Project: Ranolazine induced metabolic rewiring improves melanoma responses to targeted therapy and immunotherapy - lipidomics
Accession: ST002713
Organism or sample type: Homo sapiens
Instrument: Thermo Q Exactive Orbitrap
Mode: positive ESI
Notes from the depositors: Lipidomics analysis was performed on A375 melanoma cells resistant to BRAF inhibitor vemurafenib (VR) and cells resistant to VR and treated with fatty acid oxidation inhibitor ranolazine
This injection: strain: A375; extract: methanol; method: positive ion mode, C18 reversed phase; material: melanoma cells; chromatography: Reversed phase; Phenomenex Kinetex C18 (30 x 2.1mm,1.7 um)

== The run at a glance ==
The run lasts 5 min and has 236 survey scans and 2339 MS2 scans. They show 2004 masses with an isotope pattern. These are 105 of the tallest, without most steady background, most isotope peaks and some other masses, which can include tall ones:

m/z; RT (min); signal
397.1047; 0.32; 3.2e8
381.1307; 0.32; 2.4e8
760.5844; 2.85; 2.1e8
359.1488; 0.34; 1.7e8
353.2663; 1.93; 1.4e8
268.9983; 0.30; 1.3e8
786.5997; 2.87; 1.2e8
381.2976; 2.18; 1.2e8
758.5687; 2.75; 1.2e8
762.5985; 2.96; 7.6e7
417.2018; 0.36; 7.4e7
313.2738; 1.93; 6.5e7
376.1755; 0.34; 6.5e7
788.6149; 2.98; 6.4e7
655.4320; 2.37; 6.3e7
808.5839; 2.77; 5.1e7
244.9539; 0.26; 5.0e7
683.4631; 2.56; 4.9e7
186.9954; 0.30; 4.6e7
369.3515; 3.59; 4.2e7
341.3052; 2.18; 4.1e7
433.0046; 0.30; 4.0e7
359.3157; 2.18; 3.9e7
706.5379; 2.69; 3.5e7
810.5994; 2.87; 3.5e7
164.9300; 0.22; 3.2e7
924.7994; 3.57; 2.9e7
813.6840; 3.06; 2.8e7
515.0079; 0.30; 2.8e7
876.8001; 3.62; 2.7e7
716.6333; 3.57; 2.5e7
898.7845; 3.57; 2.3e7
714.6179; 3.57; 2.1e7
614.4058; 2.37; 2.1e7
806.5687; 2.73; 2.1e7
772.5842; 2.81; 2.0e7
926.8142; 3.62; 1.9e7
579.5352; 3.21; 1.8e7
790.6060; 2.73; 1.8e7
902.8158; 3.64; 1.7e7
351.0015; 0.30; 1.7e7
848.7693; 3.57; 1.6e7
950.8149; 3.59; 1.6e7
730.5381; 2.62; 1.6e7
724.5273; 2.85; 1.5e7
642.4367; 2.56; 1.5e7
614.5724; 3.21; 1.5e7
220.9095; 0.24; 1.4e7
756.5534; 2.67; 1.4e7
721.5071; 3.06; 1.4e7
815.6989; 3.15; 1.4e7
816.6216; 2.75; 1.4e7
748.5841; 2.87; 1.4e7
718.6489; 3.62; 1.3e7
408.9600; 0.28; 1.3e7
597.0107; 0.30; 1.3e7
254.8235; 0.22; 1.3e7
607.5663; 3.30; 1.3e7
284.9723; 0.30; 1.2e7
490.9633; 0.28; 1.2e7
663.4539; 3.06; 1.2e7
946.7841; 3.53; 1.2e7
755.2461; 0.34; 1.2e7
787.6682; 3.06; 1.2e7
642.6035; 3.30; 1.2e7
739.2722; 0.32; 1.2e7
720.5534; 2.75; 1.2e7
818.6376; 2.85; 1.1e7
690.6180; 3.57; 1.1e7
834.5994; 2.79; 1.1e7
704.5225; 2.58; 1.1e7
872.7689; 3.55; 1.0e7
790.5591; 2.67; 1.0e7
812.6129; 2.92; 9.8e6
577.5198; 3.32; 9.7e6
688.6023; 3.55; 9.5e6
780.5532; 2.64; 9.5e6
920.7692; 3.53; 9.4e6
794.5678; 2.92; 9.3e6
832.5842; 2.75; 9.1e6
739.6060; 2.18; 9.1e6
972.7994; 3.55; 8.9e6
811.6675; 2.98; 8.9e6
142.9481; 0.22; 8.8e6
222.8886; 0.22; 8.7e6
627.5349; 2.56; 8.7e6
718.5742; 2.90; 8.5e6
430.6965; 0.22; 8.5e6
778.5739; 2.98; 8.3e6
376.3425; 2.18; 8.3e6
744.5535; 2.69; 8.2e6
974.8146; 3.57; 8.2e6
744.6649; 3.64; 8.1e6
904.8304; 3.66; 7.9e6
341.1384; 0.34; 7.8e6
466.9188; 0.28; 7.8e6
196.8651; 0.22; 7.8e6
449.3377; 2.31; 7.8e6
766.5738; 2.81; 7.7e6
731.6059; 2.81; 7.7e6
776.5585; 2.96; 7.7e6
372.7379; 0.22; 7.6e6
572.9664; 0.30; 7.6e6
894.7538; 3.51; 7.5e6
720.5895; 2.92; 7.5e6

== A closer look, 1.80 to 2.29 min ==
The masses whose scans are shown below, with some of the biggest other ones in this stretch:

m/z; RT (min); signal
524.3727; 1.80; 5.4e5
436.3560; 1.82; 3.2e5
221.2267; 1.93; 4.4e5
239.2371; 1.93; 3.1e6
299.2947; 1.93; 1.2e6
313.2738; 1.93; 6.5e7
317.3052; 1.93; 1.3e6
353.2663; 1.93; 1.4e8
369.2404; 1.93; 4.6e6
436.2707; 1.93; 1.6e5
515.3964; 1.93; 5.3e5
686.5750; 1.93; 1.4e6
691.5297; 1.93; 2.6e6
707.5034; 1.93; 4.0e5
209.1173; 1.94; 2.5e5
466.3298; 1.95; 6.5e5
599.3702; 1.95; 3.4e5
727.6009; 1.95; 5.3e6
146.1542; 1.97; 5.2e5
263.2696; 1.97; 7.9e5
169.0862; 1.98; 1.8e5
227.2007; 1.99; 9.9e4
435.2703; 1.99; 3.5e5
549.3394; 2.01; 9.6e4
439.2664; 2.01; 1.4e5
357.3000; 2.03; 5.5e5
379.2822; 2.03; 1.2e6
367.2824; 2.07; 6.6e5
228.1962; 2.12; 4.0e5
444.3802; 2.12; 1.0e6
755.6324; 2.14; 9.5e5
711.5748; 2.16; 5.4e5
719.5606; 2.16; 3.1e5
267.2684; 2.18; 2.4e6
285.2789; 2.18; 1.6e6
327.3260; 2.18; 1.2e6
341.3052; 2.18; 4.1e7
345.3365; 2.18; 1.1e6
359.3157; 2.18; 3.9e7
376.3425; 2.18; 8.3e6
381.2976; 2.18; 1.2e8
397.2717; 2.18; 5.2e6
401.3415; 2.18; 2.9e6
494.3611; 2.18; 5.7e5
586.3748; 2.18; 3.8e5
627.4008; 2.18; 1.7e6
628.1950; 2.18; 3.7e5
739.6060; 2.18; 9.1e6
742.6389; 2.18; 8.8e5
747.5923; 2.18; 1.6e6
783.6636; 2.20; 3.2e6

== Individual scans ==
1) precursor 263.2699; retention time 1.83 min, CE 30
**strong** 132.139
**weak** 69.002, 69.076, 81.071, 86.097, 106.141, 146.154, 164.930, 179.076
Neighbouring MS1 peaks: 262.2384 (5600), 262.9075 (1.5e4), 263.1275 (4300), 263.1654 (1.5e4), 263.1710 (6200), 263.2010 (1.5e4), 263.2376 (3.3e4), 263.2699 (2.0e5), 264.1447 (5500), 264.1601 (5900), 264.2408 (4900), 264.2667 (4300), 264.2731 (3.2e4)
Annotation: Best ion formula, uncertain: C14H35N2O2+. This scan alone may not settle the call.
Fragment ions:
  81.071 = C6H9+
  132.139 = C7H18NO+

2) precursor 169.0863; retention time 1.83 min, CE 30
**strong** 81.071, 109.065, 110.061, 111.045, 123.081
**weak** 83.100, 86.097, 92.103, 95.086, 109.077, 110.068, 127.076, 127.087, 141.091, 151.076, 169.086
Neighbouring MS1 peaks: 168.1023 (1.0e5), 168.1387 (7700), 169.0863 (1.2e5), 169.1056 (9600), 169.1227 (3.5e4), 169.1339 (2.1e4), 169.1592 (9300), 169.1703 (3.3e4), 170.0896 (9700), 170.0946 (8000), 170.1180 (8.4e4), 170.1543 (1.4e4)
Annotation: Neutral losses: CH2O2 to 123.081, C2H4O2 to 109.065. Small ions: 127.076 C7H11O2+, 111.045 C6H7O2+, 110.061 C6H8NO+, 109.077 C6H9N2+, 109.065 C7H9O+, 95.086 C7H11+, 81.071 C6H9+. Formula: undetermined. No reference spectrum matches. The spectrum may be mixed.

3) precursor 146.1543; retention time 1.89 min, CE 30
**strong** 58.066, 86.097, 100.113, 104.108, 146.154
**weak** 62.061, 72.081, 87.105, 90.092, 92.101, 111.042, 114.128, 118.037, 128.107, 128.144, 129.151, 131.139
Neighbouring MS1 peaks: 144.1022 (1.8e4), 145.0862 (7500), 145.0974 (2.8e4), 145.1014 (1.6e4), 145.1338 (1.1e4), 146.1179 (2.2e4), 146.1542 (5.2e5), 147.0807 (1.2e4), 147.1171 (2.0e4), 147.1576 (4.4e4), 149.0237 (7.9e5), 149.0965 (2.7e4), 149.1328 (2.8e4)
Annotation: Likely formula C8H19NO ([M+H]+, ion C8H20NO+). Class: Organonitrogen compounds.
Fragment ions:
  58.066 = C3H8N+ loss of C5H12O
  62.061 = C2H8NO+ loss of C6H12
  86.097 = C5H12N+ loss of C3H8O
  90.092 = C4H12NO+ loss of C4H8
  100.113 = C6H14N+ loss of C2H6O
  104.108 = C5H14NO+ loss of C3H6
  114.128 = C7H16N+ loss of CH4O
  128.144 = C8H18N+ loss of H2O
  146.154 = C8H20NO+ precursor
Chance of each structure for C8H19NO [M+H]+:
  N-ethyl-N-propylpropan-1-amine oxide, CCC[N+]([O-])(CC)CCC, p=0.31
  CCCC[N+](C)([O-])CCC (in silico), p=0.06
  something else, p=0.63

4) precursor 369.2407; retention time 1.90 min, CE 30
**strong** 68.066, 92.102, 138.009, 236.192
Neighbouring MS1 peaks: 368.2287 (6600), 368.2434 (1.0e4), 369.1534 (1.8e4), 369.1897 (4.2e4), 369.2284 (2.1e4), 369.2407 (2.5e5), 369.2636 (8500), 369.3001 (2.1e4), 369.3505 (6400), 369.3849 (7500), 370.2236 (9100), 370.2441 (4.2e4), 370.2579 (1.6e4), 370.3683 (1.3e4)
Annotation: Composition C19H38KO4+; not identified further. This ion alone may not settle the call. Much of the strong signal is not assigned to this ion.

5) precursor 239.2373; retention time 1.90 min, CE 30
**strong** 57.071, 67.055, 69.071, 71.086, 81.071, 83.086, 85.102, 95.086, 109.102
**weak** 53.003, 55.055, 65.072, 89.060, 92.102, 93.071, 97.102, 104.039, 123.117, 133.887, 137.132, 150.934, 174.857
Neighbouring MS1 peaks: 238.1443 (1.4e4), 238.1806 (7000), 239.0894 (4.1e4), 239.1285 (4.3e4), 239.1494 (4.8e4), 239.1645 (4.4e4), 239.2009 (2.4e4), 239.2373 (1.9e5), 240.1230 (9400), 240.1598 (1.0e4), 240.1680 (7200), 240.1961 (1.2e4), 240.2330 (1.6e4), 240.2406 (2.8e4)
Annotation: Composition C16H31O+; not identified further. Class: Fatty Acyls.
Fragment ions:
  55.055 = C4H7+
  57.071 = C4H9+
  67.055 = C5H7+
  69.071 = C5H9+
  71.086 = C5H11+
  81.071 = C6H9+
  83.086 = C6H11+
  85.102 = C6H13+
  95.086 = C7H11+
  97.102 = C7H13+
  109.102 = C8H13+
  123.117 = C9H15+

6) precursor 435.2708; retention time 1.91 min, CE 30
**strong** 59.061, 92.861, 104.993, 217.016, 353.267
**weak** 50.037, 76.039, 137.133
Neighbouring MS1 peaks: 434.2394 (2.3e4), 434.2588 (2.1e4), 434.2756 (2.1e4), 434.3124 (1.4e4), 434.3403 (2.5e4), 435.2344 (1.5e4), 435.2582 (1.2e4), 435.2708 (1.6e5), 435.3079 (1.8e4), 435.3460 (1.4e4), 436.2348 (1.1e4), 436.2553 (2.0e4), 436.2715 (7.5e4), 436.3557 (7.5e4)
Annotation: Small ions: 137.133 C10H17+, 76.039 C2H6NO2+, 59.061 C2H7N2+. Formula candidates: C20H39N2O8+, score 0.40. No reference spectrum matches.

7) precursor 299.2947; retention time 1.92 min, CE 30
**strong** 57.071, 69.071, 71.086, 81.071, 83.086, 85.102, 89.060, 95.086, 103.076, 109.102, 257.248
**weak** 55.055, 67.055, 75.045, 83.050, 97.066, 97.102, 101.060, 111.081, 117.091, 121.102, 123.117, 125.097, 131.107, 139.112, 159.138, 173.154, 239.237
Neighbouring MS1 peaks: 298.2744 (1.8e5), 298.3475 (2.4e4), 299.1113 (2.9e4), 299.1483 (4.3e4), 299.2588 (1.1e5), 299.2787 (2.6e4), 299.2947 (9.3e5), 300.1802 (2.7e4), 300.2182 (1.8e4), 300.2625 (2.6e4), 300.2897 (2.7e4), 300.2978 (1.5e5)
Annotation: Likely formula C19H38O2 ([M+H]+, ion C19H39O2+). Class: Fatty Acyls.
Fragment ions:
  55.055 = C4H7+
  57.071 = C4H9+
  67.055 = C5H7+
  69.071 = C5H9+
  71.086 = C5H11+
  75.045 = C3H7O2+
  81.071 = C6H9+
  83.050 = C5H7O+
  83.086 = C6H11+
  85.102 = C6H13+
  95.086 = C7H11+
  97.066 = C6H9O+
  97.102 = C7H13+
  101.060 = C5H9O2+
  103.076 = C5H11O2+
  109.102 = C8H13+
  111.081 = C7H11O+
  117.091 = C6H13O2+
  121.102 = C9H13+
  123.117 = C9H15+
  125.097 = C8H13O+
  139.112 = C9H15O+
  159.138 = C9H19O2+
  173.154 = C10H21O2+
  239.237 = C16H31O+ loss of C3H8O
  257.248 = C16H33O2+ loss of C3H6

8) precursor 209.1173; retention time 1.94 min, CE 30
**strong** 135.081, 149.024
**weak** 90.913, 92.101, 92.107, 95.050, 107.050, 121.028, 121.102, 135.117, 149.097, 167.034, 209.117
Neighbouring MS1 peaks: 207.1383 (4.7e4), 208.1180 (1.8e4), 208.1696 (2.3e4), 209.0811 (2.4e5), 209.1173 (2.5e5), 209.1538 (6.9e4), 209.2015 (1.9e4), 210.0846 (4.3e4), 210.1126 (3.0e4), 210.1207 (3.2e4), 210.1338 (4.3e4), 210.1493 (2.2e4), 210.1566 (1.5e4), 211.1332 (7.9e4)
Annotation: Composition C12H17O3+; not identified further. Possibly formed in the source. Much of the strong signal is not assigned to this ion. The spectrum may be mixed.

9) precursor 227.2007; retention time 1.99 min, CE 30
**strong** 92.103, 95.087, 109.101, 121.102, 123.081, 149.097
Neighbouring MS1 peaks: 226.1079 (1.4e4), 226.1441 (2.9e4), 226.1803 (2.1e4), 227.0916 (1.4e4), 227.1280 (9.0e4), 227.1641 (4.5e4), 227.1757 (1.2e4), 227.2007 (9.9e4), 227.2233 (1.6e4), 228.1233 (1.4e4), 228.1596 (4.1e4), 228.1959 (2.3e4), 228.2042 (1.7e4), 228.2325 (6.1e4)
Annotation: Likely formula C14H26O2 ([M+H]+, ion C14H27O2+). The spectrum may be mixed.
Fragment ions:
  95.087 = C7H11+
  109.101 = C8H13+
  121.102 = C9H13+
  123.081 = C8H11O+
Chance of each structure for C14H26O2 [M+H]+:
  9E-Dodecenyl acetate, CCC=CCCCCCCCCOC(C)=O, p=0.10
  something else, p=0.90

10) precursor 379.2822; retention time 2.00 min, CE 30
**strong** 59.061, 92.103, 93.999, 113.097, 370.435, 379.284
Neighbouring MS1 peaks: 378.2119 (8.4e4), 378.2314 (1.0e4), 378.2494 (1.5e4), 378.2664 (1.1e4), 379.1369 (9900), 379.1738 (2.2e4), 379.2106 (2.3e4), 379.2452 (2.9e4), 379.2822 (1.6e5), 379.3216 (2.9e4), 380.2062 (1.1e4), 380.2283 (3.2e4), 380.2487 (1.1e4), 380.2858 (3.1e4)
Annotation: Best ion formula, uncertain: C23H39O4+. This scan alone may not settle the call. Much of the strong signal is not assigned to this ion.

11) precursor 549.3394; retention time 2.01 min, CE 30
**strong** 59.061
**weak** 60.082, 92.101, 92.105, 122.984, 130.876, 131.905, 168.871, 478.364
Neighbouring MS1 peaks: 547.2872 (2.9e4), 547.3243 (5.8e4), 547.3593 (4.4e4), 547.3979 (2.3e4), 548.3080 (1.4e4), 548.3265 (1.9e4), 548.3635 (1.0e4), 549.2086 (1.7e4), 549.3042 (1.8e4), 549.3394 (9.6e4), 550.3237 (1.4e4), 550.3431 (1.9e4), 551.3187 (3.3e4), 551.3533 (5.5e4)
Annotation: Small ions: 60.082 C3H10N+, 59.061 C2H7N2+. Formula candidates: C25H50N4O7P+, score 0.23. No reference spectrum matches.

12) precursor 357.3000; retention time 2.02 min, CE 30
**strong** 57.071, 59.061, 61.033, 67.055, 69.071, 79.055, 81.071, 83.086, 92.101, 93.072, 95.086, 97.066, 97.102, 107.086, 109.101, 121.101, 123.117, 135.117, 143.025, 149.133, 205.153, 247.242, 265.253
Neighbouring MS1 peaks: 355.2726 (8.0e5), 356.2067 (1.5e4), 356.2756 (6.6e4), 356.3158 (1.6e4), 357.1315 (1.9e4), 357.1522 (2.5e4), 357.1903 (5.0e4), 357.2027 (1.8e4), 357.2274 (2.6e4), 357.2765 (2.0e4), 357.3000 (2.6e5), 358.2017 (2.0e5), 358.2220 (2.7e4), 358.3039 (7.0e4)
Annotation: [M+H]+ of MG 18:1, C21H40O4.
Fragment ions:
  57.071 = C4H9+
  67.055 = C5H7+
  69.071 = C5H9+
  79.055 = C6H7+
  81.071 = C6H9+
  83.086 = C6H11+
  95.086 = C7H11+
  97.066 = C6H9O+
  97.102 = C7H13+
  107.086 = C8H11+
  109.101 = C8H13+
  121.101 = C9H13+
  123.117 = C9H15+
  135.117 = C10H15+
  149.133 = C11H17+
  265.253 = C18H33O+ loss of C3H8O3

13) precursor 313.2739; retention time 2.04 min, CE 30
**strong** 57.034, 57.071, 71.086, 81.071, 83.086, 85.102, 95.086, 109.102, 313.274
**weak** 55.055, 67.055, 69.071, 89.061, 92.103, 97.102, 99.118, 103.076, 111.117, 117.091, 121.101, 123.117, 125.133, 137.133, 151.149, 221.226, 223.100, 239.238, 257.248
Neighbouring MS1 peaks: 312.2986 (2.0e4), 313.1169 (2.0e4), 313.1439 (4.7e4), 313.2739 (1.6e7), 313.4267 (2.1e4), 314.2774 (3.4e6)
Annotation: Composition C19H37O3+; not identified further. Class: Glycerolipids.
Fragment ions:
  55.055 = C4H7+
  57.034 = C3H5O+
  57.071 = C4H9+
  67.055 = C5H7+
  69.071 = C5H9+
  71.086 = C5H11+
  81.071 = C6H9+
  83.086 = C6H11+
  85.102 = C6H13+
  95.086 = C7H11+
  97.102 = C7H13+
  103.076 = C5H11O2+
  109.102 = C8H13+
  111.117 = C8H15+
  123.117 = C9H15+
  137.133 = C10H17+
  239.238 = C16H31O+ loss of C3H6O2
  257.248 = C16H33O2+ loss of C3H4O
  313.274 = C19H37O3+ precursor

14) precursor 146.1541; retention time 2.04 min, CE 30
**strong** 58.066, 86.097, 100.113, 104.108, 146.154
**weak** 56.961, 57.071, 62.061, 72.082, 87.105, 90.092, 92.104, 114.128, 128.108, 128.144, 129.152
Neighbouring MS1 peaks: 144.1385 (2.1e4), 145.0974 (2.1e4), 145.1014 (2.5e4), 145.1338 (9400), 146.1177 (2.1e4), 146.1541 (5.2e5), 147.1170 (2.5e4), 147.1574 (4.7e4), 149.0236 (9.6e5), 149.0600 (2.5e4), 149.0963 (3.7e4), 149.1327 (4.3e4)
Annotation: Likely formula C8H19NO ([M+H]+, ion C8H20NO+). Class: Organonitrogen compounds.
Fragment ions:
  58.066 = C3H8N+ loss of C5H12O
  62.061 = C2H8NO+ loss of C6H12
  86.097 = C5H12N+ loss of C3H8O
  100.113 = C6H14N+ loss of C2H6O
  104.108 = C5H14NO+ loss of C3H6
  128.144 = C8H18N+ loss of H2O
  146.154 = C8H20NO+ precursor
Chance of each structure for C8H19NO [M+H]+:
  N-ethyl-N-propylpropan-1-amine oxide, CCC[N+]([O-])(CC)CCC, p=0.31
  CCCC[N+](C)([O-])CCC (in silico), p=0.06
  something else, p=0.63

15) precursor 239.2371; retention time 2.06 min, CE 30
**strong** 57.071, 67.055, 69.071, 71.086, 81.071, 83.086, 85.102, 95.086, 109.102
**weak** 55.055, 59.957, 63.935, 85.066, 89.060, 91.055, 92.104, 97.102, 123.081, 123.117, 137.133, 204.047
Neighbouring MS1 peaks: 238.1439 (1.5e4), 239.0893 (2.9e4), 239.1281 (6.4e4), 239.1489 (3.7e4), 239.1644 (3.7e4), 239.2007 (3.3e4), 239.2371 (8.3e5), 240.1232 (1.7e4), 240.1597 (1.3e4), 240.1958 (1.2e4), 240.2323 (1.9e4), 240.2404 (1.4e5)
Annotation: Composition C16H31O+; not identified further. Class: Fatty Acyls.
Fragment ions:
  55.055 = C4H7+
  57.071 = C4H9+
  67.055 = C5H7+
  69.071 = C5H9+
  71.086 = C5H11+
  81.071 = C6H9+
  83.086 = C6H11+
  85.102 = C6H13+
  95.086 = C7H11+
  97.102 = C7H13+
  109.102 = C8H13+
  123.117 = C9H15+

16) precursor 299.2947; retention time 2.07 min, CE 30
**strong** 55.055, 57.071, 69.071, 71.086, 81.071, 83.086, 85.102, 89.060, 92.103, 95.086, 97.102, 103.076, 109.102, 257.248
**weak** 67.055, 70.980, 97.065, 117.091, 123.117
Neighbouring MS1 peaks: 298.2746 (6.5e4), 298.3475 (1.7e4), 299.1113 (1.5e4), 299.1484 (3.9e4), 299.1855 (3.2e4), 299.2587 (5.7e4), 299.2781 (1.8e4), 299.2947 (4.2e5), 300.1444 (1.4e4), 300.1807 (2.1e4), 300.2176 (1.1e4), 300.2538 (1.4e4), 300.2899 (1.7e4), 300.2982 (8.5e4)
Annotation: Likely formula C19H38O2 ([M+H]+, ion C19H39O2+). Class: Fatty Acyls.
Fragment ions:
  55.055 = C4H7+
  57.071 = C4H9+
  67.055 = C5H7+
  69.071 = C5H9+
  71.086 = C5H11+
  81.071 = C6H9+
  83.086 = C6H11+
  85.102 = C6H13+
  95.086 = C7H11+
  97.065 = C6H9O+
  97.102 = C7H13+
  103.076 = C5H11O2+
  109.102 = C8H13+
  117.091 = C6H13O2+
  123.117 = C9H15+
  257.248 = C16H33O2+ loss of C3H6

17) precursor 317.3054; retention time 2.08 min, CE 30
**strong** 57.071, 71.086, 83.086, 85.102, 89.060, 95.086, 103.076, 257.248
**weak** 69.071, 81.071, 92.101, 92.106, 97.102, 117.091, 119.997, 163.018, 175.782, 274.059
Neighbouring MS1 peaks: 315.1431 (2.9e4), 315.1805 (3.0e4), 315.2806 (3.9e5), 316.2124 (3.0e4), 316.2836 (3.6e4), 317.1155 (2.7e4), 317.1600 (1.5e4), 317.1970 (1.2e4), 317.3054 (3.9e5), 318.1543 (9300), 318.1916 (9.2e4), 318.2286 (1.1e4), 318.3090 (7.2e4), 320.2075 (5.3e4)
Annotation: Best ion formula, uncertain: C19H41O3+.
Fragment ions:
  57.071 = C4H9+
  69.071 = C5H9+
  71.086 = C5H11+
  81.071 = C6H9+
  83.086 = C6H11+
  85.102 = C6H13+
  95.086 = C7H11+
  97.102 = C7H13+
  103.076 = C5H11O2+
  117.091 = C6H13O2+
  257.248 = C16H33O2+ loss of C3H8O

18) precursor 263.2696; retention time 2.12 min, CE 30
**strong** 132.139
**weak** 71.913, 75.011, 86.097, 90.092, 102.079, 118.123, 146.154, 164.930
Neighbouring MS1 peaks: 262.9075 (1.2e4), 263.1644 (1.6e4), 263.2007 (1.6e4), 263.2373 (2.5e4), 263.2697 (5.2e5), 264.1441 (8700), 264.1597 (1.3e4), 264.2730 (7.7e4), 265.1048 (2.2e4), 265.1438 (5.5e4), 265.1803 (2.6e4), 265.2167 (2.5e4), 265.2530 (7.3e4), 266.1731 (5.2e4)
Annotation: Possibly a dimer of the ion at 132.139. Small ions: 146.154 C8H20NO+, 132.139 C7H18NO+. Formula: undetermined. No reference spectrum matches.

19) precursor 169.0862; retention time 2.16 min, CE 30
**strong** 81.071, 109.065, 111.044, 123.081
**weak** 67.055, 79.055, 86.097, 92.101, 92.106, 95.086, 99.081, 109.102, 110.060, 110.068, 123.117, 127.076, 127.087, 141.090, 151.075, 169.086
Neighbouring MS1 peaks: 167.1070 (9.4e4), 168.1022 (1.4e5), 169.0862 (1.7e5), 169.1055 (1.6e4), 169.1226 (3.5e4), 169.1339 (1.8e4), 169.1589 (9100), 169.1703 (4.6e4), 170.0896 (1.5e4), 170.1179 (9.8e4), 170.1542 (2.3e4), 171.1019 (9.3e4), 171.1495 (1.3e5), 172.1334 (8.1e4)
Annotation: Formula only (level 4): ion C9H13O3+; adduct uncertain.
Fragment ions:
  67.055 = C5H7+
  79.055 = C6H7+ loss of C3H6O3
  81.071 = C6H9+ loss of C3H4O3
  95.086 = C7H11+ loss of C2H2O3
  99.081 = C6H11O+ loss of C3H2O2
  109.065 = C7H9O+ loss of C2H4O2
  111.044 = C6H7O2+ loss of C3H6O
  123.081 = C8H11O+ loss of CH2O2
  127.076 = C7H11O2+ loss of C2H2O
  169.086 = C9H13O3+ precursor

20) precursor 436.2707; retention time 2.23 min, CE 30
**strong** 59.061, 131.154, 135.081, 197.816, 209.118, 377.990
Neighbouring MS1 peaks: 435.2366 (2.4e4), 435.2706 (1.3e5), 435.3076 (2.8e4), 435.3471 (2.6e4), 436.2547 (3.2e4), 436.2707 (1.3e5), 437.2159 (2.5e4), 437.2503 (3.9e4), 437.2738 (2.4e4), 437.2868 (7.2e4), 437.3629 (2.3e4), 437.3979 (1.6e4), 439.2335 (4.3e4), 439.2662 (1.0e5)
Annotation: Likely CC(C)OCC(O)COc1ccc(C(C)(C)c2ccc(OCC(O)CO)cc2)cc1 (C24H34O6, [M+NH4]+). Class: Benzene and substituted derivatives. This scan alone may not settle the call.
Fragment ions:
  135.081 = C9H11O+
  209.118 = C12H17O3+
Chance of each structure for C24H34O6 [M+NH4]+:
  CC(C)OCC(O)COc1ccc(C(C)(C)c2ccc(OCC(O)CO)cc2)cc1, p=0.73
  something else, p=0.27

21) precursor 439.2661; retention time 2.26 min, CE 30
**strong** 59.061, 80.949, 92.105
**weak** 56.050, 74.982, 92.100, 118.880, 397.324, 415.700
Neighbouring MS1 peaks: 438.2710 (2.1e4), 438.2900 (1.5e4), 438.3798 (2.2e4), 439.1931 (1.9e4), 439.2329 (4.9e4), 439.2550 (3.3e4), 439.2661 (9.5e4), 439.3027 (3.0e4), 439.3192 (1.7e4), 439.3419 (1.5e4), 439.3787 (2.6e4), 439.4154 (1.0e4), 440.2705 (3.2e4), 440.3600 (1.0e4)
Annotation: Small ions: 59.061 C2H7N2+, 56.050 C3H6N+. Formula: undetermined. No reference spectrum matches. The spectrum may be mixed.

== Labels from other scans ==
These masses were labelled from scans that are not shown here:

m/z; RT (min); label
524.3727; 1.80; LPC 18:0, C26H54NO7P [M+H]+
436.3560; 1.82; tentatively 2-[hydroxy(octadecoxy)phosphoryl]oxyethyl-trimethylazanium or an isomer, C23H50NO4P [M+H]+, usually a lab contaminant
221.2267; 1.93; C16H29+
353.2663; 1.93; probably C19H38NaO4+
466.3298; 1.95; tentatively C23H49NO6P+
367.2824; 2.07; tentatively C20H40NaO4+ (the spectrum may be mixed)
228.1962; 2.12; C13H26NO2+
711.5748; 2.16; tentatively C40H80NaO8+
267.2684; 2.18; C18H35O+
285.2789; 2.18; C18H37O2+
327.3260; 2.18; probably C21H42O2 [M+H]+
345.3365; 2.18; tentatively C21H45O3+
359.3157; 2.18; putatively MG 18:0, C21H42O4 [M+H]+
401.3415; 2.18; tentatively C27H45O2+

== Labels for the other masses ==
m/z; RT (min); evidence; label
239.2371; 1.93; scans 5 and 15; C16H31O+
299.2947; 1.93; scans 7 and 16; probably C19H38O2 [M+H]+
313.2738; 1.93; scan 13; C19H37O3+
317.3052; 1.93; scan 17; tentatively C19H41O3+
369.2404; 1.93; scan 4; probably C19H38KO4+ (the spectrum may be mixed)
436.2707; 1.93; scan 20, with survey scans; probably an isotope peak of 435.2703, and not the ion that its scan alone suggests
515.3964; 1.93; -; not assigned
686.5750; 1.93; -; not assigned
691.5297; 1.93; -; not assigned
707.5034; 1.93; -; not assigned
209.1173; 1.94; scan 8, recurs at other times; probably C12H17O3+ (the spectrum may be mixed) (perhaps background, or a peak's tail)
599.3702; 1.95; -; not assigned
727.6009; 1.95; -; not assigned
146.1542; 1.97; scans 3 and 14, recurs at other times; probably C8H19NO [M+H]+ (perhaps background, or a peak's tail)
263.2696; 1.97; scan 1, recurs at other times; tentatively C14H35N2O2+ (perhaps background, or a peak's tail)
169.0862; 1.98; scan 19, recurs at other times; C9H13O3+ (perhaps background, or a peak's tail)
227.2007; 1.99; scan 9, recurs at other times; probably C14H26O2 [M+H]+ (the spectrum may be mixed) (perhaps background, or a peak's tail)
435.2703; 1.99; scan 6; not assigned
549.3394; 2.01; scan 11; not assigned
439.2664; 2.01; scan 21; not assigned
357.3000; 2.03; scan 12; MG 18:1, C21H40O4 [M+H]+
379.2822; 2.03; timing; probably [M+Na]+ of the molecule that gives 357.3000 (MG 18:1)
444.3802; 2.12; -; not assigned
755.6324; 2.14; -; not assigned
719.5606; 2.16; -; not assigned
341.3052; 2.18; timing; probably [M+H-H2O]+ of the molecule that gives 359.3157 (putatively MG 18:0)
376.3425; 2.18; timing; probably [M+NH4]+ of the molecule that gives 359.3157 (putatively MG 18:0)
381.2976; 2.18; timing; probably [M+Na]+ of the molecule that gives 359.3157 (putatively MG 18:0)
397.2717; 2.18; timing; probably [M+K]+ of the molecule that gives 359.3157 (putatively MG 18:0)
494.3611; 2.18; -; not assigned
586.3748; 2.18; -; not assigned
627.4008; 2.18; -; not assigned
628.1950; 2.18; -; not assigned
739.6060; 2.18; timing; probably [2M+Na]+ of the molecule that gives 359.3157 (putatively MG 18:0)
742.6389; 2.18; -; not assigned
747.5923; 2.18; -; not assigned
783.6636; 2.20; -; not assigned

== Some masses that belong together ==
- At 2.03 min, 2 masses probably come from one molecule, MG 18:1 (C21H40O4): 357.3000 [M+H]+ and 379.2822 [M+Na]+.
- At 2.18 min, 6 masses probably come from one molecule, putatively MG 18:0 (C21H42O4): 359.3157 [M+H]+, 381.2976 [M+Na]+, 376.3425 [M+NH4]+, 397.2717 [M+K]+, 341.3052 [M+H-H2O]+ and 739.6060 [2M+Na]+.